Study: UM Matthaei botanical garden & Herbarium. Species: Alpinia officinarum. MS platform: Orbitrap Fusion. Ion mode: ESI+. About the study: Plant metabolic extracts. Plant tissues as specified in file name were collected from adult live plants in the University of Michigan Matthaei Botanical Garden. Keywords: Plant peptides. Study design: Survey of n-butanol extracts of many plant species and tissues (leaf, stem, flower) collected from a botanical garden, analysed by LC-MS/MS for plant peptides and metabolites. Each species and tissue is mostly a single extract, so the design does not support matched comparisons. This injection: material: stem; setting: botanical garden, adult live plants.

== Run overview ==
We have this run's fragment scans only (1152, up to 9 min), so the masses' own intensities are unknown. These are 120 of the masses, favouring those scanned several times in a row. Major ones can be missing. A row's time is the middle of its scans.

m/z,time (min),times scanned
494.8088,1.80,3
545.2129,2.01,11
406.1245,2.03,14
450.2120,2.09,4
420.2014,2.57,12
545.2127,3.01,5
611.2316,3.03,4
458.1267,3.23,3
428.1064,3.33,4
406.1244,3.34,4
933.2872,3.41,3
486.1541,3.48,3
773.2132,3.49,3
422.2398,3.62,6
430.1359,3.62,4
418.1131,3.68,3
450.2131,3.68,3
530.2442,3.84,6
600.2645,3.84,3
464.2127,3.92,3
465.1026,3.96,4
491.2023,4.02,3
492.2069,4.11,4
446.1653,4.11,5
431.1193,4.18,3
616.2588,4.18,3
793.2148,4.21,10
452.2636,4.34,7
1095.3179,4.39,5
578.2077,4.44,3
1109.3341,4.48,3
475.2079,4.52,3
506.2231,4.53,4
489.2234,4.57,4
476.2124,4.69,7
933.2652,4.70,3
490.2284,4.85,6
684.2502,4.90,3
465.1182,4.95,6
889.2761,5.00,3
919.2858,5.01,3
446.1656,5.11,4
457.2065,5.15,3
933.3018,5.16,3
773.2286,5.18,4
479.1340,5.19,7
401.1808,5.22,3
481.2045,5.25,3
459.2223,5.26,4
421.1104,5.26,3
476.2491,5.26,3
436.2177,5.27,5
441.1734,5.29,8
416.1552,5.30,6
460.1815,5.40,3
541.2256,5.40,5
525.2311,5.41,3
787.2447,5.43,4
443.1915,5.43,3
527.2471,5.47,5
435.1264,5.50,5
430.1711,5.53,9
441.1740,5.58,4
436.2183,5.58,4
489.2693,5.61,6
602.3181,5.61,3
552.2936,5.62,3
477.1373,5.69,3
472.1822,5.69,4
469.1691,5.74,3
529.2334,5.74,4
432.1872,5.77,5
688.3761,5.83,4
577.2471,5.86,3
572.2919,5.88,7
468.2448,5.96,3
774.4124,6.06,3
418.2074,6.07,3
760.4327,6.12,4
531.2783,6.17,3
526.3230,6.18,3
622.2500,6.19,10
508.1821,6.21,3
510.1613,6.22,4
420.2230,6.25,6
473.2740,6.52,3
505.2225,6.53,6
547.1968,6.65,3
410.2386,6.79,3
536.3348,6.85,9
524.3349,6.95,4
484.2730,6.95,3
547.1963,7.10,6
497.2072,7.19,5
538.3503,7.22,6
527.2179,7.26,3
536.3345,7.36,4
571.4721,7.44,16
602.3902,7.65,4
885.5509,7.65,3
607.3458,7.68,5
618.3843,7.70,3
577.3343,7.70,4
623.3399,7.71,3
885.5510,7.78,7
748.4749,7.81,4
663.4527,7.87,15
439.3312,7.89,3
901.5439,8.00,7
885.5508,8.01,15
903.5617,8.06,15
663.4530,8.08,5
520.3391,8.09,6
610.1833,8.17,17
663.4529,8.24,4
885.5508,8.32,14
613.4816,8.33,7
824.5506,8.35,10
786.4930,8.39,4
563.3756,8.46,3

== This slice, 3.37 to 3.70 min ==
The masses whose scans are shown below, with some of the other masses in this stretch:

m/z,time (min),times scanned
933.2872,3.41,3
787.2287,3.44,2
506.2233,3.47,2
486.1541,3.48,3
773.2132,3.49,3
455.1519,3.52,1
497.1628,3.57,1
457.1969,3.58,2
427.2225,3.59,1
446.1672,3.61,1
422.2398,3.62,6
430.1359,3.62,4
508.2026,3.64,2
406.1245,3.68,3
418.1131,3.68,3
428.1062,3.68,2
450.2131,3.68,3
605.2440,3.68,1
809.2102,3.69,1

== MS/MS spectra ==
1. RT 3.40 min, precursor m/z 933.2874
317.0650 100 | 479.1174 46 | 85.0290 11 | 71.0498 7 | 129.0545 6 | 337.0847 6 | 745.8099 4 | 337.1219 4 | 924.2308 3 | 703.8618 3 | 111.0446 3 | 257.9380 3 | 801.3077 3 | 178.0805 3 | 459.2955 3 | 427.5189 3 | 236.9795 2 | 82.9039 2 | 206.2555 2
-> Likely formula C40H52O25 ([M+H]+, ion C40H53O25+). Confidence 0.98. Class: Flavonoids.
Peak formulas, by exact mass: 479.1174 = C22H23O12+ | 337.0847 = C23H13O3+ | 317.0650 = C16H13O7+ | 129.0545 = C6H9O3+ | 85.0290 = C4H5O2+ | 71.0498 = C4H7O+
Candidates for C40H52O25 [M+H]+, with the chance of each: 18% COc1cc(-c2oc3cc(OC4OC(CO)C(O)C(O)C4O)cc(O)c3c(=O)c2OC2OC(COC3OC(C)C(O)C(O)C3O)C(O)C(O)C2OC2OC(C)C(O)C(O)C2O)ccc1O | 82% something else

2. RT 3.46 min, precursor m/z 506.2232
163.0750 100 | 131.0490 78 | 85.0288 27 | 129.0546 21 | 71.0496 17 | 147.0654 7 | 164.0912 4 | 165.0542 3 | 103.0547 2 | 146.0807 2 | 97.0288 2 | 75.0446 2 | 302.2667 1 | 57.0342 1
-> Likely formula C22H32O12 ([M+NH4]+, ion C22H36NO12+). Confidence 0.99.
Peak formulas, by exact mass: 163.0750 = C10H11O2+ | 147.0654 = C6H11O4+ | 131.0490 = C9H7O+ | 129.0546 = C6H9O3+ | 85.0288 = C4H5O2+ | 71.0496 = C4H7O+
Candidates for C22H32O12 [M+NH4]+, with the chance of each: 19% COc1cc(C=CCO)ccc1OC1OC(COC2OC(C)C(O)C(O)C2O)C(O)C(O)C1O | 81% something else

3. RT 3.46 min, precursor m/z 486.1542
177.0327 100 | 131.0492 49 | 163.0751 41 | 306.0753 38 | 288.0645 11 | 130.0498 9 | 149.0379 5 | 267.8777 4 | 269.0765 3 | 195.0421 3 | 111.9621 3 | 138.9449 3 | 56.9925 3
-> Fragments with one fitting formula: 130.0498 C5H8NO3+. Formula candidates: C20H28N3O9S+ 0.12.

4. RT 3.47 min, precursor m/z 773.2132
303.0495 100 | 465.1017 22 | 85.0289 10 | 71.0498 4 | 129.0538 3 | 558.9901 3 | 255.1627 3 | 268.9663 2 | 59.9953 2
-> Likely formula C33H40O21 ([M+H]+, ion C33H41O21+). Confidence 1.00.
Peak formulas, by exact mass: 465.1017 = C21H21O12+ | 303.0495 = C15H11O7+ | 85.0289 = C4H5O2+
Candidates for C33H40O21 [M+H]+, with the chance of each: 8% CC1OC(OC2C(Oc3c(-c4ccc(O)c(O)c4)oc4cc(OC5OC(CO)C(O)C(O)C5O)cc(O)c4c3=O)OC(CO)C(O)C2O)C(O)C(O)C1O | 4% CC1OC(OCC2OC(Oc3c(-c4ccc(O)cc4)oc4cc(O)c(OC5OC(CO)C(O)C(O)C5O)c(O)c4c3=O)C(O)C(O)C2O)C(O)C(O)C1O | 3% CC1OC(OCC2OC(Oc3cc(O)c4c(=O)c(OC5OC(CO)C(O)C(O)C5O)c(-c5ccc(O)c(O)c5)oc4c3)C(O)C(O)C2O)C(O)C(O)C1O | 85% something else

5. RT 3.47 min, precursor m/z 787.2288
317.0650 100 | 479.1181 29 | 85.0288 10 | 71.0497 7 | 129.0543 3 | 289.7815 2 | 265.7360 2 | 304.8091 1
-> Likely formula C34H42O21 ([M+H]+, ion C34H43O21+). Confidence 0.99.
Peak formulas, by exact mass: 479.1181 = C22H23O12+ | 317.0650 = C16H13O7+ | 85.0288 = C4H5O2+ | 71.0497 = C4H7O+
Candidates for C34H42O21 [M+H]+, with the chance of each: 12% COc1cc(-c2oc3cc(OC4OC(CO)C(O)C(O)C4O)cc(O)c3c(=O)c2OC2OC(COC3OC(C)C(O)C(O)C3O)C(O)C(O)C2O)ccc1O | 6% COc1cc(-c2oc3cc(OC4OC(CO)C(O)C(O)C4O)cc(O)c3c(=O)c2OC2OC(CO)C(O)C(O)C2OC2OC(C)C(O)C(O)C2O)ccc1O | 5% COc1cc(-c2oc3cc(OC4OC(COC5OC(C)C(O)C(O)C5O)C(O)C(O)C4O)cc(O)c3c(=O)c2OC2OC(CO)C(O)C(O)C2O)ccc1O | 5% COc1ccc(-c2oc3cc(OC4OC(CO)C(O)C(O)C4O)cc(O)c3c(=O)c2OC2OC(COC3OC(C)C(O)C(O)C3O)C(O)C(O)C2O)cc1O | 72% something else

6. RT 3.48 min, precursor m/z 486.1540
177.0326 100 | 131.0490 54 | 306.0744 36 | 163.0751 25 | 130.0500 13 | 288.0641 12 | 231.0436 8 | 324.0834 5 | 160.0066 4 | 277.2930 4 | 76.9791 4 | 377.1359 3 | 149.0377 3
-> Fragments with one fitting formula: 130.0500 C5H8NO3+. Formula candidates: C20H28N3O9S+ 0.14.

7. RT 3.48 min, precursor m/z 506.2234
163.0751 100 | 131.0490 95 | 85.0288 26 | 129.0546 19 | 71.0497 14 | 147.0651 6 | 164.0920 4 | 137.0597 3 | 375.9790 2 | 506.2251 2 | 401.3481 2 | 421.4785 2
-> Likely formula C22H32O12 ([M+NH4]+, ion C22H36NO12+). Confidence 0.99.
Peak formulas, by exact mass: 506.2251 = C22H36NO12+ precursor | 163.0751 = C10H11O2+ | 147.0651 = C6H11O4+ | 131.0490 = C9H7O+ | 129.0546 = C6H9O3+ | 85.0288 = C4H5O2+ | 71.0497 = C4H7O+
Candidates for C22H32O12 [M+NH4]+, with the chance of each: 19% COc1cc(C=CCO)ccc1OC1OC(COC2OC(C)C(O)C(O)C2O)C(O)C(O)C1O | 81% something else

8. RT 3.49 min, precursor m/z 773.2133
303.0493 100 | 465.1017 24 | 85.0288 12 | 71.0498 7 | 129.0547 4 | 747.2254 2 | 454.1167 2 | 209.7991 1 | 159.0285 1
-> Likely formula C33H40O21 ([M+H]+, ion C33H41O21+). Confidence 1.00. Class: Flavonoids.
Peak formulas, by exact mass: 465.1017 = C21H21O12+ | 303.0493 = C15H11O7+ | 85.0288 = C4H5O2+ | 71.0498 = C4H7O+
Candidates for C33H40O21 [M+H]+, with the chance of each: 8% CC1OC(OC2C(Oc3c(-c4ccc(O)c(O)c4)oc4cc(OC5OC(CO)C(O)C(O)C5O)cc(O)c4c3=O)OC(CO)C(O)C2O)C(O)C(O)C1O | 4% CC1OC(OCC2OC(Oc3c(-c4ccc(O)cc4)oc4cc(O)c(OC5OC(CO)C(O)C(O)C5O)c(O)c4c3=O)C(O)C(O)C2O)C(O)C(O)C1O | 3% CC1OC(OCC2OC(Oc3cc(O)c4c(=O)c(OC5OC(CO)C(O)C(O)C5O)c(-c5ccc(O)c(O)c5)oc4c3)C(O)C(O)C2O)C(O)C(O)C1O | 85% something else

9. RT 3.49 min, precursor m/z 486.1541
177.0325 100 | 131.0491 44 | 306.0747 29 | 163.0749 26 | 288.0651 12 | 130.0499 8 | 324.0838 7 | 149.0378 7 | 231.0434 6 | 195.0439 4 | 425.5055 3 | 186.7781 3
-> Fragments with one fitting formula: 130.0499 C5H8NO3+. Formula candidates: C20H28N3O9S+ 0.10.

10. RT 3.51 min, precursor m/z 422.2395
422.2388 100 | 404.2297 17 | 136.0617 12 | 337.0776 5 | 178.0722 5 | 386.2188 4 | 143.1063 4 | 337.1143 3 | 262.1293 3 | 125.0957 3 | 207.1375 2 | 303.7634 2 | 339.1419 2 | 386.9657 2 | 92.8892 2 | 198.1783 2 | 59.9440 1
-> Likely formula C20H31N5O5 ([M+H]+, ion C20H32N5O5+). Confidence 0.74.
Peak formulas, by exact mass: 422.2388 = C20H32N5O5+ precursor | 404.2297 = C20H30N5O4+ loss of H2O | 386.2188 = C20H28N5O3+ loss of 2 H2O | 262.1293 = C12H16N5O2+ | 207.1375 = C13H19O2+ | 178.0722 = C7H8N5O+ | 143.1063 = C8H15O2+ | 136.0617 = C5H6N5+ | 125.0957 = C8H13O+

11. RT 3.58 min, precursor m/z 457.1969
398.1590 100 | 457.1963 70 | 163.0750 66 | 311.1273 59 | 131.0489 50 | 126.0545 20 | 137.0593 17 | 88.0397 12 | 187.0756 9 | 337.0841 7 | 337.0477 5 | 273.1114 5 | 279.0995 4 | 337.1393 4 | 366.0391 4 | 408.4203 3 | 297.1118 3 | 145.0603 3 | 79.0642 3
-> Likely formula C24H28N2O7 ([M+H]+, ion C24H29N2O7+). This scan alone may not settle the call. Confidence 0.76.
Peak formulas, by exact mass: 457.1963 = C24H29N2O7+ precursor | 398.1590 = C22H24NO6+ loss of C2H5NO | 311.1273 = C19H19O4+ | 273.1114 = C16H17O4+ | 187.0756 = C12H11O2+ | 163.0750 = C10H11O2+ | 137.0593 = C8H9O2+ | 131.0489 = C9H7O+ | 126.0545 = C6H8NO2+ | 88.0397 = C3H6NO2+

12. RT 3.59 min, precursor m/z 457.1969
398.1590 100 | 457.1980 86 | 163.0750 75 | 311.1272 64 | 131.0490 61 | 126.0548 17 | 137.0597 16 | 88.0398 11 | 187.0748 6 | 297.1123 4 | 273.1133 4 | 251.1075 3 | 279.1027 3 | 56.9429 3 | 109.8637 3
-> Likely formula C24H28N2O7 ([M+H]+, ion C24H29N2O7+). This scan alone may not settle the call. Confidence 0.75.
Peak formulas, by exact mass: 457.1980 = C24H29N2O7+ precursor | 398.1590 = C22H24NO6+ loss of C2H5NO | 311.1272 = C19H19O4+ | 297.1123 = C18H17O4+ | 273.1133 = C16H17O4+ | 187.0748 = C12H11O2+ | 163.0750 = C10H11O2+ | 137.0597 = C8H9O2+ | 131.0490 = C9H7O+ | 126.0548 = C6H8NO2+ | 88.0398 = C3H6NO2+

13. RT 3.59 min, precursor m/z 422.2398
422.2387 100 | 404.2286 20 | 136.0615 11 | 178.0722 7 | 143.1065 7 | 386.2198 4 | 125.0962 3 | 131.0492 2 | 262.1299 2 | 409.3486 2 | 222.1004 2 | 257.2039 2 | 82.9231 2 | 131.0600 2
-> Likely formula C20H31N5O5 ([M+H]+, ion C20H32N5O5+). Confidence 0.76.
Peak formulas, by exact mass: 422.2387 = C20H32N5O5+ precursor | 404.2286 = C20H30N5O4+ loss of H2O | 386.2198 = C20H28N5O3+ loss of 2 H2O | 262.1299 = C12H16N5O2+ | 178.0722 = C7H8N5O+ | 143.1065 = C8H15O2+ | 136.0615 = C5H6N5+ | 131.0600 = C8H7N2+ | 131.0492 = C9H7O+ | 125.0962 = C8H13O+

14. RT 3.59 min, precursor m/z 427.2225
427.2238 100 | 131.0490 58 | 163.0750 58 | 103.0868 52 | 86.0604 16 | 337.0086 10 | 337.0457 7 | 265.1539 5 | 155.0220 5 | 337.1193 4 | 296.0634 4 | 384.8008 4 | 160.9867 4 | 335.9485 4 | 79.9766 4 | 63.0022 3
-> Ion formula probably C24H31N2O5+. Confidence 0.79.
Peak formulas, by exact mass: 427.2238 = C24H31N2O5+ precursor | 265.1539 = C14H21N2O3+ | 163.0750 = C10H11O2+ | 131.0490 = C9H7O+ | 103.0868 = C4H11N2O+ | 86.0604 = C4H8NO+

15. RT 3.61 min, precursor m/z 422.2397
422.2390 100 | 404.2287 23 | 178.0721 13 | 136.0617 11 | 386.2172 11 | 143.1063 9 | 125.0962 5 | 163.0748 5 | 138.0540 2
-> Likely formula C20H31N5O5 ([M+H]+, ion C20H32N5O5+). Confidence 0.77.
Peak formulas, by exact mass: 422.2390 = C20H32N5O5+ precursor | 404.2287 = C20H30N5O4+ loss of H2O | 386.2172 = C20H28N5O3+ loss of 2 H2O | 178.0721 = C7H8N5O+ | 163.0748 = C10H11O2+ | 143.1063 = C8H15O2+ | 136.0617 = C5H6N5+ | 125.0962 = C8H13O+

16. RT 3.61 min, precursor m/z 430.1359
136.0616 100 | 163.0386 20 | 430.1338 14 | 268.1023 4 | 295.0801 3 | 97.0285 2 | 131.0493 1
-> Likely formula C19H19N5O7 ([M+H]+, ion C19H20N5O7+). Confidence 1.00.
Peak formulas, by exact mass: 430.1338 = C19H20N5O7+ precursor | 163.0386 = C9H7O3+ | 136.0616 = C5H6N5+
Candidates for C19H19N5O7 [M+H]+, with the chance of each: 23% Nc1ncnc2c1ncn2C1OC(COC(=O)C=Cc2ccc(O)c(O)c2)C(O)C1O (in silico) | 77% something else

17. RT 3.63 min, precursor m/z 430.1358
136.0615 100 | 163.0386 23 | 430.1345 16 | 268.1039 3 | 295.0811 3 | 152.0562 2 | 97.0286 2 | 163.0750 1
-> Likely formula C19H19N5O7 ([M+H]+, ion C19H20N5O7+). Confidence 1.00. Class: Purine nucleosides.
Peak formulas, by exact mass: 430.1345 = C19H20N5O7+ precursor | 163.0386 = C9H7O3+ | 136.0615 = C5H6N5+
Candidates for C19H19N5O7 [M+H]+, with the chance of each: 23% Nc1ncnc2c1ncn2C1OC(COC(=O)C=Cc2ccc(O)c(O)c2)C(O)C1O (in silico) | 77% something else

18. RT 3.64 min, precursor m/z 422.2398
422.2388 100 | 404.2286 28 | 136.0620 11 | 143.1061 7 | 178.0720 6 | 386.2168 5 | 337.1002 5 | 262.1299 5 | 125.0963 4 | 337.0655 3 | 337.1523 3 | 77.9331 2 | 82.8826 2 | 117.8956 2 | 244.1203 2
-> Likely formula C20H31N5O5 ([M+H]+, ion C20H32N5O5+). Confidence 0.75.
Peak formulas, by exact mass: 422.2388 = C20H32N5O5+ precursor | 404.2286 = C20H30N5O4+ loss of H2O | 262.1299 = C12H16N5O2+ | 178.0720 = C7H8N5O+ | 143.1061 = C8H15O2+ | 136.0620 = C5H6N5+ | 125.0963 = C8H13O+

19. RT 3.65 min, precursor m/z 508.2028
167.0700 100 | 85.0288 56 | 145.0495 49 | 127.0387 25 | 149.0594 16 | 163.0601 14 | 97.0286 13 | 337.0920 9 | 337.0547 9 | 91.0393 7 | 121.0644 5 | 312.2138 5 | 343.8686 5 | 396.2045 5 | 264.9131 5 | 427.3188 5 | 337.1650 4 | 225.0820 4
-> Likely formula C21H30O13 ([M+NH4]+, ion C21H34NO13+). Confidence 0.98. Class: Organooxygen compounds.
Peak formulas, by exact mass: 337.1650 = C18H25O6+ | 167.0700 = C9H11O3+ | 163.0601 = C6H11O5+ | 149.0594 = C9H9O2+ | 145.0495 = C6H9O4+ | 127.0387 = C6H7O3+ | 121.0644 = C8H9O+ | 97.0286 = C5H5O2+ | 91.0393 = C3H7O3+ | 85.0288 = C4H5O2+

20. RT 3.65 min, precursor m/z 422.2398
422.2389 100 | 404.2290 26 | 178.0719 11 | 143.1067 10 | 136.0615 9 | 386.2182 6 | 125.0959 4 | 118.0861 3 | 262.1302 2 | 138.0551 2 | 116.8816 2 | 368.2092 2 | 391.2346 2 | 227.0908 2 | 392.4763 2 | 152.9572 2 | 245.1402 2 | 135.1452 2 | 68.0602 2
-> Likely formula C20H31N5O5 ([M+H]+, ion C20H32N5O5+). Confidence 0.75.
Peak formulas, by exact mass: 422.2389 = C20H32N5O5+ precursor | 404.2290 = C20H30N5O4+ loss of H2O | 386.2182 = C20H28N5O3+ loss of 2 H2O | 368.2092 = C20H26N5O2+ loss of 3 H2O | 262.1302 = C12H16N5O2+ | 245.1402 = C13H17N4O+ | 227.0908 = C11H15O5+ | 143.1067 = C8H15O2+ | 138.0551 = C7H8NO2+ | 136.0615 = C5H6N5+ | 125.0959 = C8H13O+ | 118.0861 = C5H12NO2+

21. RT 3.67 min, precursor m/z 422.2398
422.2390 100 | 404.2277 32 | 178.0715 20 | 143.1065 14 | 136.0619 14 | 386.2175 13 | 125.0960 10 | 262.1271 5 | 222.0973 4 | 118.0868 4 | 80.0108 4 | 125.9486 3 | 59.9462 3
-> Likely formula C20H31N5O5 ([M+H]+, ion C20H32N5O5+). Confidence 0.76.
Peak formulas, by exact mass: 422.2390 = C20H32N5O5+ precursor | 404.2277 = C20H30N5O4+ loss of H2O | 386.2175 = C20H28N5O3+ loss of 2 H2O | 143.1065 = C8H15O2+ | 136.0619 = C5H6N5+ | 125.0960 = C8H13O+ | 118.0868 = C5H12NO2+

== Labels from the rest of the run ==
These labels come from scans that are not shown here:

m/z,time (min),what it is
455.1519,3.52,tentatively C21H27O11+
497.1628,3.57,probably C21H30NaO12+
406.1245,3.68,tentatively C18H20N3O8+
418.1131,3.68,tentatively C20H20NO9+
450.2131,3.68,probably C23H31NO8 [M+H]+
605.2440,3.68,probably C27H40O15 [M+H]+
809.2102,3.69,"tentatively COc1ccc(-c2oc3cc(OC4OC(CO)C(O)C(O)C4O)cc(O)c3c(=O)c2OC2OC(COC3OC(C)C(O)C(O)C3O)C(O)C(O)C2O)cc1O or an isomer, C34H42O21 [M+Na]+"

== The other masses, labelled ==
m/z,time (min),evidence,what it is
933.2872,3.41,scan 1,probably C40H52O25 [M+H]+
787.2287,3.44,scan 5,probably C34H42O21 [M+H]+
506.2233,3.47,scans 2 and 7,probably C22H32O12 [M+NH4]+
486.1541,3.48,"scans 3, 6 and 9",unknown
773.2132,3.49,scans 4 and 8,probably C33H40O21 [M+H]+
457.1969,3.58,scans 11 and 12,probably C24H28N2O7 [M+H]+
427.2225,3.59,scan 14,tentatively C24H31N2O5+
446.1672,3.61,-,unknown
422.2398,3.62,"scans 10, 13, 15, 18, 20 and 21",probably C20H31N5O5 [M+H]+
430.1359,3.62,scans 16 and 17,probably C19H19N5O7 [M+H]+
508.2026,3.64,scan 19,probably C21H30O13 [M+NH4]+
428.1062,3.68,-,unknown